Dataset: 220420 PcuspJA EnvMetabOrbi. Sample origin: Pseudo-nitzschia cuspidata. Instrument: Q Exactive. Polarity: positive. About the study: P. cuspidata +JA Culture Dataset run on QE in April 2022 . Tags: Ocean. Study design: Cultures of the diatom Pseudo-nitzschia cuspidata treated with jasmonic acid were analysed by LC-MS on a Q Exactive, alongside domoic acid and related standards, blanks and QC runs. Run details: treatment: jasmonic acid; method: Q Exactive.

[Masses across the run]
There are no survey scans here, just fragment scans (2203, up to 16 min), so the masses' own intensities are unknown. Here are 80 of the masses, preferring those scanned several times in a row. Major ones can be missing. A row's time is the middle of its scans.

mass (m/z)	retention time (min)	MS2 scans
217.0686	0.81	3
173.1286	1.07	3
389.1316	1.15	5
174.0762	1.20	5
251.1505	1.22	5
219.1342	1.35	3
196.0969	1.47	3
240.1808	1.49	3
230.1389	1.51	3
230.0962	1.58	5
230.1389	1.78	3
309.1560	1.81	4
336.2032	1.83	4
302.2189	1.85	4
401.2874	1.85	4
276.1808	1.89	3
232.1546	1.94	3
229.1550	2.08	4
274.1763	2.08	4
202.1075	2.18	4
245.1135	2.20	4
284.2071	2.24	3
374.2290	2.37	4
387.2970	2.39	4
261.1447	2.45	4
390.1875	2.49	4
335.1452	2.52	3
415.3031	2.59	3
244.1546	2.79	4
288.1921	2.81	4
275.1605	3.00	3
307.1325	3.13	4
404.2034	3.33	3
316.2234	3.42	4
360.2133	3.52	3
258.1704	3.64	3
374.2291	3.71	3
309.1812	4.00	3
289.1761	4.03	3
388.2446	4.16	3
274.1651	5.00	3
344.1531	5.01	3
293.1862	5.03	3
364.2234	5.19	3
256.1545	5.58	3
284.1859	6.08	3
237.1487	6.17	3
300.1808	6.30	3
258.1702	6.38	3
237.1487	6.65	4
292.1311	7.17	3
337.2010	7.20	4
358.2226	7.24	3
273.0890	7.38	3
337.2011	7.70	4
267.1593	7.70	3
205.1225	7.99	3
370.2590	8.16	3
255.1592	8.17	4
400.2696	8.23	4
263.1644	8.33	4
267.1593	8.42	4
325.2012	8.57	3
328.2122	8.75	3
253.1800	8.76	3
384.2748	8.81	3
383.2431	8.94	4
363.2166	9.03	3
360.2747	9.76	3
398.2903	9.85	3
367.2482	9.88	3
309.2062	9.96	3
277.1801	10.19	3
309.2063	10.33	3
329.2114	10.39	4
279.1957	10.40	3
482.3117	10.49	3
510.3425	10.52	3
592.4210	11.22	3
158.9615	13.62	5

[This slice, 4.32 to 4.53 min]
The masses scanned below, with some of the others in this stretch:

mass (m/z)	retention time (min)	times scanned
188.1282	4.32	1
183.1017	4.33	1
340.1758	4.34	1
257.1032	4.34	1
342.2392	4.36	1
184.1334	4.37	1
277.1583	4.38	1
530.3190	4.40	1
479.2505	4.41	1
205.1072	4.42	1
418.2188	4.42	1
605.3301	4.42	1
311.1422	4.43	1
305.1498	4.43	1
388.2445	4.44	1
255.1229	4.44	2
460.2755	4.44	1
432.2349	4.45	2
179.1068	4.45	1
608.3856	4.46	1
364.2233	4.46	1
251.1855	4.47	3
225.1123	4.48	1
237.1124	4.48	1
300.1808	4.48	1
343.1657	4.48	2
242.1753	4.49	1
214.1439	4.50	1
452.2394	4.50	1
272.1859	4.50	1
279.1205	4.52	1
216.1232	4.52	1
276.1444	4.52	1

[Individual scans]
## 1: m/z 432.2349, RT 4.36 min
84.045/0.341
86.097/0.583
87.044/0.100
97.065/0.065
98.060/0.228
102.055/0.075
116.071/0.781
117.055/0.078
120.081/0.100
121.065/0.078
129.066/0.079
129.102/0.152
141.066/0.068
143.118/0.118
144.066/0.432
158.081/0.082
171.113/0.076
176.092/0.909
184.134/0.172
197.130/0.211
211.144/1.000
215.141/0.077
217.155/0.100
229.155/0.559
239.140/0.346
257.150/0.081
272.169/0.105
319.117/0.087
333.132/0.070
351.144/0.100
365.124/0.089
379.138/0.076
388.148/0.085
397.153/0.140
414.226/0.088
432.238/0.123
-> Likely formula C19H33N3O8 ([M+H]+, ion C19H34N3O8+). This scan alone may not settle the call.
Fragment ions: 84.045: C4H6NO+ | 86.097: C5H12N+ | 87.044: C4H7O2+ | 97.065: C6H9O+ | 98.060: C5H8NO+ | 102.055: C4H8NO2+ | 116.071: C5H10NO2+ | 117.055: C5H9O3+ | 120.081: C8H10N+ | 121.065: C8H9O+ | 129.066: C5H9N2O2+ | 129.102: C6H13N2O+ | 141.066: C6H9N2O2+ | 143.118: C7H15N2O+ | 144.066: C6H10NO3+ | 158.081: C7H12NO3+ | 171.113: C8H15N2O2+ | 176.092: C7H14NO4+ | 184.134: C10H18NO2+ | 197.130: C10H17N2O2+ | 211.144: C11H19N2O2+ | 217.155: C10H21N2O3+ | 229.155: C11H21N2O3+ | 239.140: C12H19N2O3+ | 257.150: C12H21N2O4+ | 432.238: precursor

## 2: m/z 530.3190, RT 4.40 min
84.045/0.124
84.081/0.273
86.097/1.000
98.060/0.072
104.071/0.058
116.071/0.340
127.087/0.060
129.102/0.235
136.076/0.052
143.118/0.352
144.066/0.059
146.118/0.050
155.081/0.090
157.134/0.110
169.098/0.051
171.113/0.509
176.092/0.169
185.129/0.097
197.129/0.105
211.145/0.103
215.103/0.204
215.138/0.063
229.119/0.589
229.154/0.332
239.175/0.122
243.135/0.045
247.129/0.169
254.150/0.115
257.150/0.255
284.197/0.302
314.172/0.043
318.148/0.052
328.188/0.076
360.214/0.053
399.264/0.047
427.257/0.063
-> Ion formula probably C24H44N5O8+.
Fragment ions: 84.045: C4H6NO+ | 84.081: C5H10N+ | 86.097: C5H12N+ | 98.060: C5H8NO+ | 104.071: C4H10NO2+ | 116.071: C5H10NO2+ | 127.087: C6H11N2O+ | 129.102: C6H13N2O+ | 136.076: C8H10NO+ | 143.118: C7H15N2O+ | 144.066: C6H10NO3+ | 146.118: C7H16NO2+ | 155.081: C7H11N2O2+ | 157.134: C8H17N2O+ | 169.098: C8H13N2O2+ | 171.113: C8H15N2O2+ | 176.092: C7H14NO4+ | 185.129: C9H17N2O2+ | 197.129: C10H17N2O2+ | 211.145: C11H19N2O2+ | 215.103: C9H15N2O4+ | 229.119: C10H17N2O4+ | 229.154: C11H21N2O3+ | 239.175: C13H23N2O2+ | 243.135: C11H19N2O4+ | 247.129: C10H19N2O5+ | 254.150: C12H20N3O3+ | 257.150: C12H21N2O4+ | 284.197: C14H26N3O3+ | 314.172: C14H24N3O5+ | 328.188: C15H26N3O5+ | 360.214: C16H30N3O6+

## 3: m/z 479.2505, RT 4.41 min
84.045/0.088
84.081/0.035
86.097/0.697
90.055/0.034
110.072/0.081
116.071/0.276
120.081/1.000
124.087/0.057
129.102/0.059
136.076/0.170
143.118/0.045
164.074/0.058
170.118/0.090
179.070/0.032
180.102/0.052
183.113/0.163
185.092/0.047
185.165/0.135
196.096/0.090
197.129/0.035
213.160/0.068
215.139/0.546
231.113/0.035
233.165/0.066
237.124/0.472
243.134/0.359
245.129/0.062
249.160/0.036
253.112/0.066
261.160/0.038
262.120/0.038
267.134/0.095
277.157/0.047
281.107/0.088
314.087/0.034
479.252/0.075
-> Likely formula C23H34N4O7 ([M+H]+, ion C23H35N4O7+).
Fragment ions: 84.045: C4H6NO+ | 86.097: C5H12N+ | 110.072: C5H8N3+ | 116.071: C5H10NO2+ | 120.081: C8H10N+ | 124.087: C6H10N3+ | 129.102: C6H13N2O+ | 136.076: C8H10NO+ | 143.118: C7H15N2O+ | 170.118: C9H16NO2+ | 180.102: C10H14NO2+ | 183.113: C9H15N2O2+ | 185.092: C8H13N2O3+ | 185.165: C10H21N2O+ | 196.096: C10H14NO3+ | 213.160: C11H21N2O2+ | 215.139: C10H19N2O3+ | 233.165: C14H21N2O+ | 237.124: C12H17N2O3+ | 243.134: C11H19N2O4+ | 245.129: C14H17N2O2+ | 267.134: C13H19N2O4+ | 479.252: precursor

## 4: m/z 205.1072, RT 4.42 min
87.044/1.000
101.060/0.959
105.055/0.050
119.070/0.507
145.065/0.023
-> Likely formula C9H16O5 ([M+H]+, ion C9H17O5+).
Fragment ions: 87.044: C4H7O2+ | 101.060: C5H9O2+ | 105.055: C4H9O3+ | 119.070: C5H11O3+

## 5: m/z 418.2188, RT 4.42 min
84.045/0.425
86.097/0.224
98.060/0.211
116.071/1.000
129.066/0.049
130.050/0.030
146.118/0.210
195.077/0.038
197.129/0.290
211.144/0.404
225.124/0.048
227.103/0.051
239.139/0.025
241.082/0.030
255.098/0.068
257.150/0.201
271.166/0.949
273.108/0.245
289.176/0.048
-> Likely formula C18H31N3O8 ([M+H]+, ion C18H32N3O8+).
Fragment ions: 84.045: C4H6NO+ | 86.097: C5H12N+ | 98.060: C5H8NO+ | 116.071: C5H10NO2+ | 129.066: C5H9N2O2+ | 146.118: C7H16NO2+ | 197.129: C10H17N2O2+ | 211.144: C11H19N2O2+ | 225.124: C11H17N2O3+ | 227.103: C10H15N2O4+ | 255.098: C11H15N2O5+ | 257.150: C12H21N2O4+ | 271.166: C13H23N2O4+ | 273.108: C11H17N2O6+ | 289.176: C13H25N2O5+

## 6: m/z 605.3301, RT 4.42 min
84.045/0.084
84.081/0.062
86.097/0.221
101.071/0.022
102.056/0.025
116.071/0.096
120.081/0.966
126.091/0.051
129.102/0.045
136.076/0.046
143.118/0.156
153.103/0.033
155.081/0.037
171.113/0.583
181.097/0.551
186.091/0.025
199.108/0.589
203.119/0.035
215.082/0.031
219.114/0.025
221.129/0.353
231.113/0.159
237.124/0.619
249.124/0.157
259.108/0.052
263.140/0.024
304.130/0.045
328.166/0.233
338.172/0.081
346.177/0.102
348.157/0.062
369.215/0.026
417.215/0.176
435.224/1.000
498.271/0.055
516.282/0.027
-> [M+H]+ of C29H44N6O8; a weak lead is CC(C)CC(NC(=O)CN)C(=O)N1CCCC1C(=O)NC(Cc1ccccc1)C(=O)NC(C(=O)NC(C)C(=O)O)C(C)O or something close to it.
Fragment ions: 84.045: C4H6NO+ | 84.081: C5H10N+ | 86.097: C5H12N+ | 116.071: C5H10NO2+ | 120.081: C8H10N+ | 126.091: C7H12NO+ | 129.102: C6H13N2O+ | 136.076: C8H10NO+ | 143.118: C7H15N2O+ | 171.113: C8H15N2O2+ | 181.097: C9H13N2O2+ | 199.108: C9H15N2O3+ | 221.129: C12H17N2O2+ | 231.113: C13H15N2O2+ | 237.124: C12H17N2O3+ | 249.124: C13H17N2O3+ | 259.108: C14H15N2O3+ | 304.130: C15H18N3O4+ | 328.166: C18H22N3O3+ | 338.172: C16H24N3O5+ | 346.177: C18H24N3O4+ | 435.224: C21H31N4O6+ | 498.271: C26H36N5O5+

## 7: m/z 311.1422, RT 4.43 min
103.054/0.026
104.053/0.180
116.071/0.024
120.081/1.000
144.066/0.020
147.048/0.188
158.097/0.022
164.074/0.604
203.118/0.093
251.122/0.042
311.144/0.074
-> [M+H]+ of C15H22N2O3S; probably COC(=O)C(CCSC)NC(=O)C(N)Cc1ccccc1 or a near isomer.
Fragment ions: 104.053: C4H10NS+ | 120.081: C8H10N+ | 147.048: C6H11O2S+ | 164.074: C6H14NO2S+ | 203.118: C12H15N2O+ | 251.122: C13H19N2OS+ | 311.144: precursor

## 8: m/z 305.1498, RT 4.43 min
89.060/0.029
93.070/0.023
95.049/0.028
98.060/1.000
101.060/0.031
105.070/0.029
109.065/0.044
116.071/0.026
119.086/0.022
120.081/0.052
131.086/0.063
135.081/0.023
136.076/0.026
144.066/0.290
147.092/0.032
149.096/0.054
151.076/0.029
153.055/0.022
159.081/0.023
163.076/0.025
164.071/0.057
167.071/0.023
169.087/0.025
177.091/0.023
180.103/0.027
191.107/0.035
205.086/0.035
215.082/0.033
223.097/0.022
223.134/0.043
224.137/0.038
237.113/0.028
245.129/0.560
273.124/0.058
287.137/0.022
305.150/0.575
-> The ion is C16H21N2O4+. Likely class: Carboxylic acids and derivatives.
Fragment ions: 98.060: C5H8NO+ | 109.065: C7H9O+ | 120.081: C8H10N+ | 131.086: C10H11+ | 144.066: C6H10NO3+ | 149.096: C10H13O+ | 164.071: C9H10NO2+ | 223.134: C13H19O3+ | 245.129: C14H17N2O2+ | 273.124: C15H17N2O3+ | 305.150: precursor

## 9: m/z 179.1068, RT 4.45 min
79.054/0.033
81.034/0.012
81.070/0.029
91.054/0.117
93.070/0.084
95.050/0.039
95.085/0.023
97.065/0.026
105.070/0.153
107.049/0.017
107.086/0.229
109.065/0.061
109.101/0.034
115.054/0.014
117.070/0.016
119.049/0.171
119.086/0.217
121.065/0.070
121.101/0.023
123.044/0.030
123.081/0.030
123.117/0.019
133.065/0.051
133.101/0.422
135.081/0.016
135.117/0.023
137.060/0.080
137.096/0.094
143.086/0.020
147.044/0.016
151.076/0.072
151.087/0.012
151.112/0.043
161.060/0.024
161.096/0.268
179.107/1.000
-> The ion is C11H15O2+. Possibly formed in the source.
Fragment ions: 79.054: C6H7+ | 81.070: C6H9+ | 91.054: C7H7+ | 93.070: C7H9+ | 95.050: C6H7O+ | 95.085: C7H11+ | 97.065: C6H9O+ | 105.070: C8H9+ | 107.049: C7H7O+ | 107.086: C8H11+ | 109.065: C7H9O+ | 109.101: C8H13+ | 119.049: C8H7O+ | 119.086: C9H11+ | 121.065: C8H9O+ | 123.044: C7H7O2+ | 123.117: C9H15+ | 133.065: C9H9O+ | 135.117: C10H15+ | 137.060: C8H9O2+ | 137.096: C9H13O+ | 143.086: C11H11+ | 151.076: C9H11O2+ | 151.112: C10H15O+ | 161.096: C11H13O+ | 179.107: precursor

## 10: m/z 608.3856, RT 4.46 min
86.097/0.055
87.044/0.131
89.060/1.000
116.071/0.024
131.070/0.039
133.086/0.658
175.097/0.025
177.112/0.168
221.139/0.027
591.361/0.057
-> The ion is C26H58NO14+.
Fragment ions: 87.044: C4H7O2+ | 89.060: C4H9O2+ | 177.112: C8H17O4+ | 591.361: C26H55O14+

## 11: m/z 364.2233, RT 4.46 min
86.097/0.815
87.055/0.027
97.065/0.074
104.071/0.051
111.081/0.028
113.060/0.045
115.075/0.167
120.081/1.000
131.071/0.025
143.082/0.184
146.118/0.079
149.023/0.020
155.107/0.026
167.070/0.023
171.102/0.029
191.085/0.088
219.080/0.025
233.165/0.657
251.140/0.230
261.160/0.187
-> Likely formula C19H29N3O4 ([M+H]+, ion C19H30N3O4+).
Fragment ions: 86.097: C5H12N+ | 97.065: C6H9O+ | 104.071: C4H10NO2+ | 113.060: C6H9O2+ | 115.075: C6H11O2+ | 120.081: C8H10N+ | 143.082: C6H11N2O2+ | 146.118: C7H16NO2+ | 191.085: C15H11+ | 233.165: C14H21N2O+ | 251.140: C13H19N2O3+ | 261.160: C15H21N2O2+

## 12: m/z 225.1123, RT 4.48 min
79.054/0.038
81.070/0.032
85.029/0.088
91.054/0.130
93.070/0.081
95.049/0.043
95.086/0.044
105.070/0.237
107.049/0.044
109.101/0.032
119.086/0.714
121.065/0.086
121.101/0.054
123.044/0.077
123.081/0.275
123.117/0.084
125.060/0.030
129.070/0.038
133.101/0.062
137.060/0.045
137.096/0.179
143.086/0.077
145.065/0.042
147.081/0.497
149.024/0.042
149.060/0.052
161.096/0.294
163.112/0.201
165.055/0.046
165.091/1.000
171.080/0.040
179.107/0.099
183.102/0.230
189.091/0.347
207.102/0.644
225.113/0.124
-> The ion is C12H17O4+.
Fragment ions: 85.029: C4H5O2+ | 91.054: C7H7+ | 93.070: C7H9+ | 95.049: C6H7O+ | 95.086: C7H11+ | 105.070: C8H9+ | 107.049: C7H7O+ | 119.086: C9H11+ | 121.065: C8H9O+ | 123.044: C7H7O2+ | 123.117: C9H15+ | 137.060: C8H9O2+ | 137.096: C9H13O+ | 143.086: C11H11+ | 145.065: C10H9O+ | 147.081: C10H11O+ | 149.060: C9H9O2+ | 161.096: C11H13O+ | 163.112: C11H15O+ | 165.055: C9H9O3+ | 165.091: C10H13O2+ | 171.080: C12H11O+ | 179.107: C11H15O2+ | 183.102: C10H15O3+ | 189.091: C12H13O2+ | 207.102: C12H15O3+ | 225.113: precursor

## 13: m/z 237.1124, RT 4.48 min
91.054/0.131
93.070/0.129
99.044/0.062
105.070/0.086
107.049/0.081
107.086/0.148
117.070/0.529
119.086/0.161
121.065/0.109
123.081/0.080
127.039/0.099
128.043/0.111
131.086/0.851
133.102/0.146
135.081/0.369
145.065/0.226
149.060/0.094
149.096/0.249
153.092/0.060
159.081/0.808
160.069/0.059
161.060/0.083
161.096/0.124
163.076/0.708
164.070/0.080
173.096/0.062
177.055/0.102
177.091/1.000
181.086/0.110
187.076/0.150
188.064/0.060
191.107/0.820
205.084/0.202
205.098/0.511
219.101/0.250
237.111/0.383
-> The ion is C13H17O4+.
Fragment ions: 91.054: C7H7+ | 93.070: C7H9+ | 99.044: C5H7O2+ | 105.070: C8H9+ | 107.049: C7H7O+ | 107.086: C8H11+ | 117.070: C9H9+ | 119.086: C9H11+ | 121.065: C8H9O+ | 127.039: C6H7O3+ | 131.086: C10H11+ | 135.081: C9H11O+ | 145.065: C10H9O+ | 149.060: C9H9O2+ | 149.096: C10H13O+ | 153.092: C9H13O2+ | 159.081: C11H11O+ | 161.060: C10H9O2+ | 161.096: C11H13O+ | 163.076: C10H11O2+ | 173.096: C12H13O+ | 177.055: C10H9O3+ | 177.091: C11H13O2+ | 181.086: C10H13O3+ | 187.076: C12H11O2+ | 191.107: C12H15O2+ | 219.101: C13H15O3+ | 237.111: precursor

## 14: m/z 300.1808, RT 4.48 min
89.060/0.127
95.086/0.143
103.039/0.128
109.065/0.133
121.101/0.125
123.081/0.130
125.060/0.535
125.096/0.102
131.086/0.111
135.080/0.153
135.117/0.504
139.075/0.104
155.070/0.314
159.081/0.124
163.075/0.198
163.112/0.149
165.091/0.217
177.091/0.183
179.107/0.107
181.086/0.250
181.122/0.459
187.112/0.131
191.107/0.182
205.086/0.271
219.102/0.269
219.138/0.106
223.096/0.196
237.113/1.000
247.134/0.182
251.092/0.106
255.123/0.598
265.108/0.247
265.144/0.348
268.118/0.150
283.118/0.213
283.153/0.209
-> The ion is C15H26NO5+.
Fragment ions: 89.060: C4H9O2+ | 95.086: C7H11+ | 103.039: C4H7O3+ | 109.065: C7H9O+ | 125.060: C7H9O2+ | 125.096: C8H13O+ | 131.086: C10H11+ | 135.080: C9H11O+ | 135.117: C10H15+ | 139.075: C8H11O2+ | 155.070: C8H11O3+ | 159.081: C11H11O+ | 163.075: C10H11O2+ | 163.112: C11H15O+ | 165.091: C10H13O2+ | 179.107: C11H15O2+ | 181.086: C10H13O3+ | 181.122: C11H17O2+ | 187.112: C13H15O+ | 191.107: C12H15O2+ | 205.086: C12H13O3+ | 219.102: C13H15O3+ | 219.138: C14H19O2+ | 223.096: C12H15O4+ | 237.113: C13H17O4+ | 247.134: C15H19O3+ | 255.123: C13H19O5+ | 265.144: C15H21O4+

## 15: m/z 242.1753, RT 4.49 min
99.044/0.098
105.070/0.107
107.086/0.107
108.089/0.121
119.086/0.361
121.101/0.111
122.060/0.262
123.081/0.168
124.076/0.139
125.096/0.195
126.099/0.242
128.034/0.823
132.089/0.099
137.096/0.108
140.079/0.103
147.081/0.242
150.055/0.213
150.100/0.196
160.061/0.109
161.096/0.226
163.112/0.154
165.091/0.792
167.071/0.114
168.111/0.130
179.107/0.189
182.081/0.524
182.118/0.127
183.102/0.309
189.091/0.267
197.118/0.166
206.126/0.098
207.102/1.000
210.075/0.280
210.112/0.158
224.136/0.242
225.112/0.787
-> Ion formula probably C13H24NO3+.
Fragment ions: 99.044: C5H7O2+ | 105.070: C8H9+ | 107.086: C8H11+ | 119.086: C9H11+ | 125.096: C8H13O+ | 137.096: C9H13O+ | 147.081: C10H11O+ | 161.096: C11H13O+ | 163.112: C11H15O+ | 165.091: C10H13O2+ | 179.107: C11H15O2+ | 182.118: C10H16NO2+ | 183.102: C10H15O3+ | 197.118: C11H17O3+

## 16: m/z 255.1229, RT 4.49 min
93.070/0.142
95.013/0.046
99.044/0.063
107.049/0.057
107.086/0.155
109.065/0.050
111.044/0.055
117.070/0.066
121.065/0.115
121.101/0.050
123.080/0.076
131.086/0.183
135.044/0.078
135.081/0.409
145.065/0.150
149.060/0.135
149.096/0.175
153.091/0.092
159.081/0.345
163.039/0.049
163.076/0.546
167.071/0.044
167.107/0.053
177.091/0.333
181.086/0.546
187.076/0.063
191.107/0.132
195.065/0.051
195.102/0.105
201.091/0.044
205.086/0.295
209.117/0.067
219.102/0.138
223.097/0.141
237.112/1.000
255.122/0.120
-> The ion is C13H19O5+.
Fragment ions: 93.070: C7H9+ | 95.013: C5H3O2+ | 99.044: C5H7O2+ | 107.049: C7H7O+ | 107.086: C8H11+ | 109.065: C7H9O+ | 111.044: C6H7O2+ | 117.070: C9H9+ | 121.065: C8H9O+ | 131.086: C10H11+ | 135.044: C8H7O2+ | 135.081: C9H11O+ | 145.065: C10H9O+ | 149.060: C9H9O2+ | 149.096: C10H13O+ | 153.091: C9H13O2+ | 159.081: C11H11O+ | 163.076: C10H11O2+ | 167.071: C9H11O3+ | 167.107: C10H15O2+ | 177.091: C11H13O2+ | 181.086: C10H13O3+ | 187.076: C12H11O2+ | 191.107: C12H15O2+ | 195.065: C10H11O4+ | 195.102: C11H15O3+ | 201.091: C13H13O2+ | 205.086: C12H13O3+ | 209.117: C12H17O3+ | 219.102: C13H15O3+ | 223.097: C12H15O4+ | 237.112: C13H17O4+ | 255.122: precursor

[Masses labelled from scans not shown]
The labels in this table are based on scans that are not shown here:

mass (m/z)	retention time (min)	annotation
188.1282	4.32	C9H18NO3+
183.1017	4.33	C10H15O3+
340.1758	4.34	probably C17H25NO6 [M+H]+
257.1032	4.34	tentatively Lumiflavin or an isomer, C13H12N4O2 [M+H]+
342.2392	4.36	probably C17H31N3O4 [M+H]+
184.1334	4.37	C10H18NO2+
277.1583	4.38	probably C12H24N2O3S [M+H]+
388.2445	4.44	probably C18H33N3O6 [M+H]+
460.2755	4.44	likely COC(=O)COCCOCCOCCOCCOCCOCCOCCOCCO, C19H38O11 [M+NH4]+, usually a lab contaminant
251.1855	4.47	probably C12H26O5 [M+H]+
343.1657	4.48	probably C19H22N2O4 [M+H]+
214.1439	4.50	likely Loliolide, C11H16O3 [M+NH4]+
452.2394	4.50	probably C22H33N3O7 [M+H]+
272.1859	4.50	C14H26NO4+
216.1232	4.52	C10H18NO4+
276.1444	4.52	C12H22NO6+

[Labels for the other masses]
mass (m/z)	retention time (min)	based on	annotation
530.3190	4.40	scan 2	tentatively C24H44N5O8+
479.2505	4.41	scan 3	probably C23H34N4O7 [M+H]+
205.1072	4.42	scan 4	probably C9H16O5 [M+H]+
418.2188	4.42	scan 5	probably C18H31N3O8 [M+H]+
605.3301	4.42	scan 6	tentatively CC(C)CC(NC(=O)CN)C(=O)N1CCCC1C(=O)NC(Cc1ccccc1)C(=O)NC(C(=O)NC(C)C(=O)O)C(C)O or an isomer, C29H44N6O8 [M+H]+
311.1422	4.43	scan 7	likely COC(=O)C(CCSC)NC(=O)C(N)Cc1ccccc1 or an isomer, C15H22N2O3S [M+H]+
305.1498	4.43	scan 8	C16H21N2O4+
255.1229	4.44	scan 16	C13H19O5+
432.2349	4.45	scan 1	probably C19H33N3O8 [M+H]+
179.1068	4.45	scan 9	C11H15O2+
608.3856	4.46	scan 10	C26H58NO14+, in a PEG-type series, so probably a contaminant
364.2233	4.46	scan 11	probably C19H29N3O4 [M+H]+
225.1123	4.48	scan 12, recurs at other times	C12H17O4+ (perhaps background, or a peak's tail)
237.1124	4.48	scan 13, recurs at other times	C13H17O4+ (perhaps background, or a peak's tail)
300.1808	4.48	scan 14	C15H26NO5+
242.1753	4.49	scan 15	tentatively C13H24NO3+
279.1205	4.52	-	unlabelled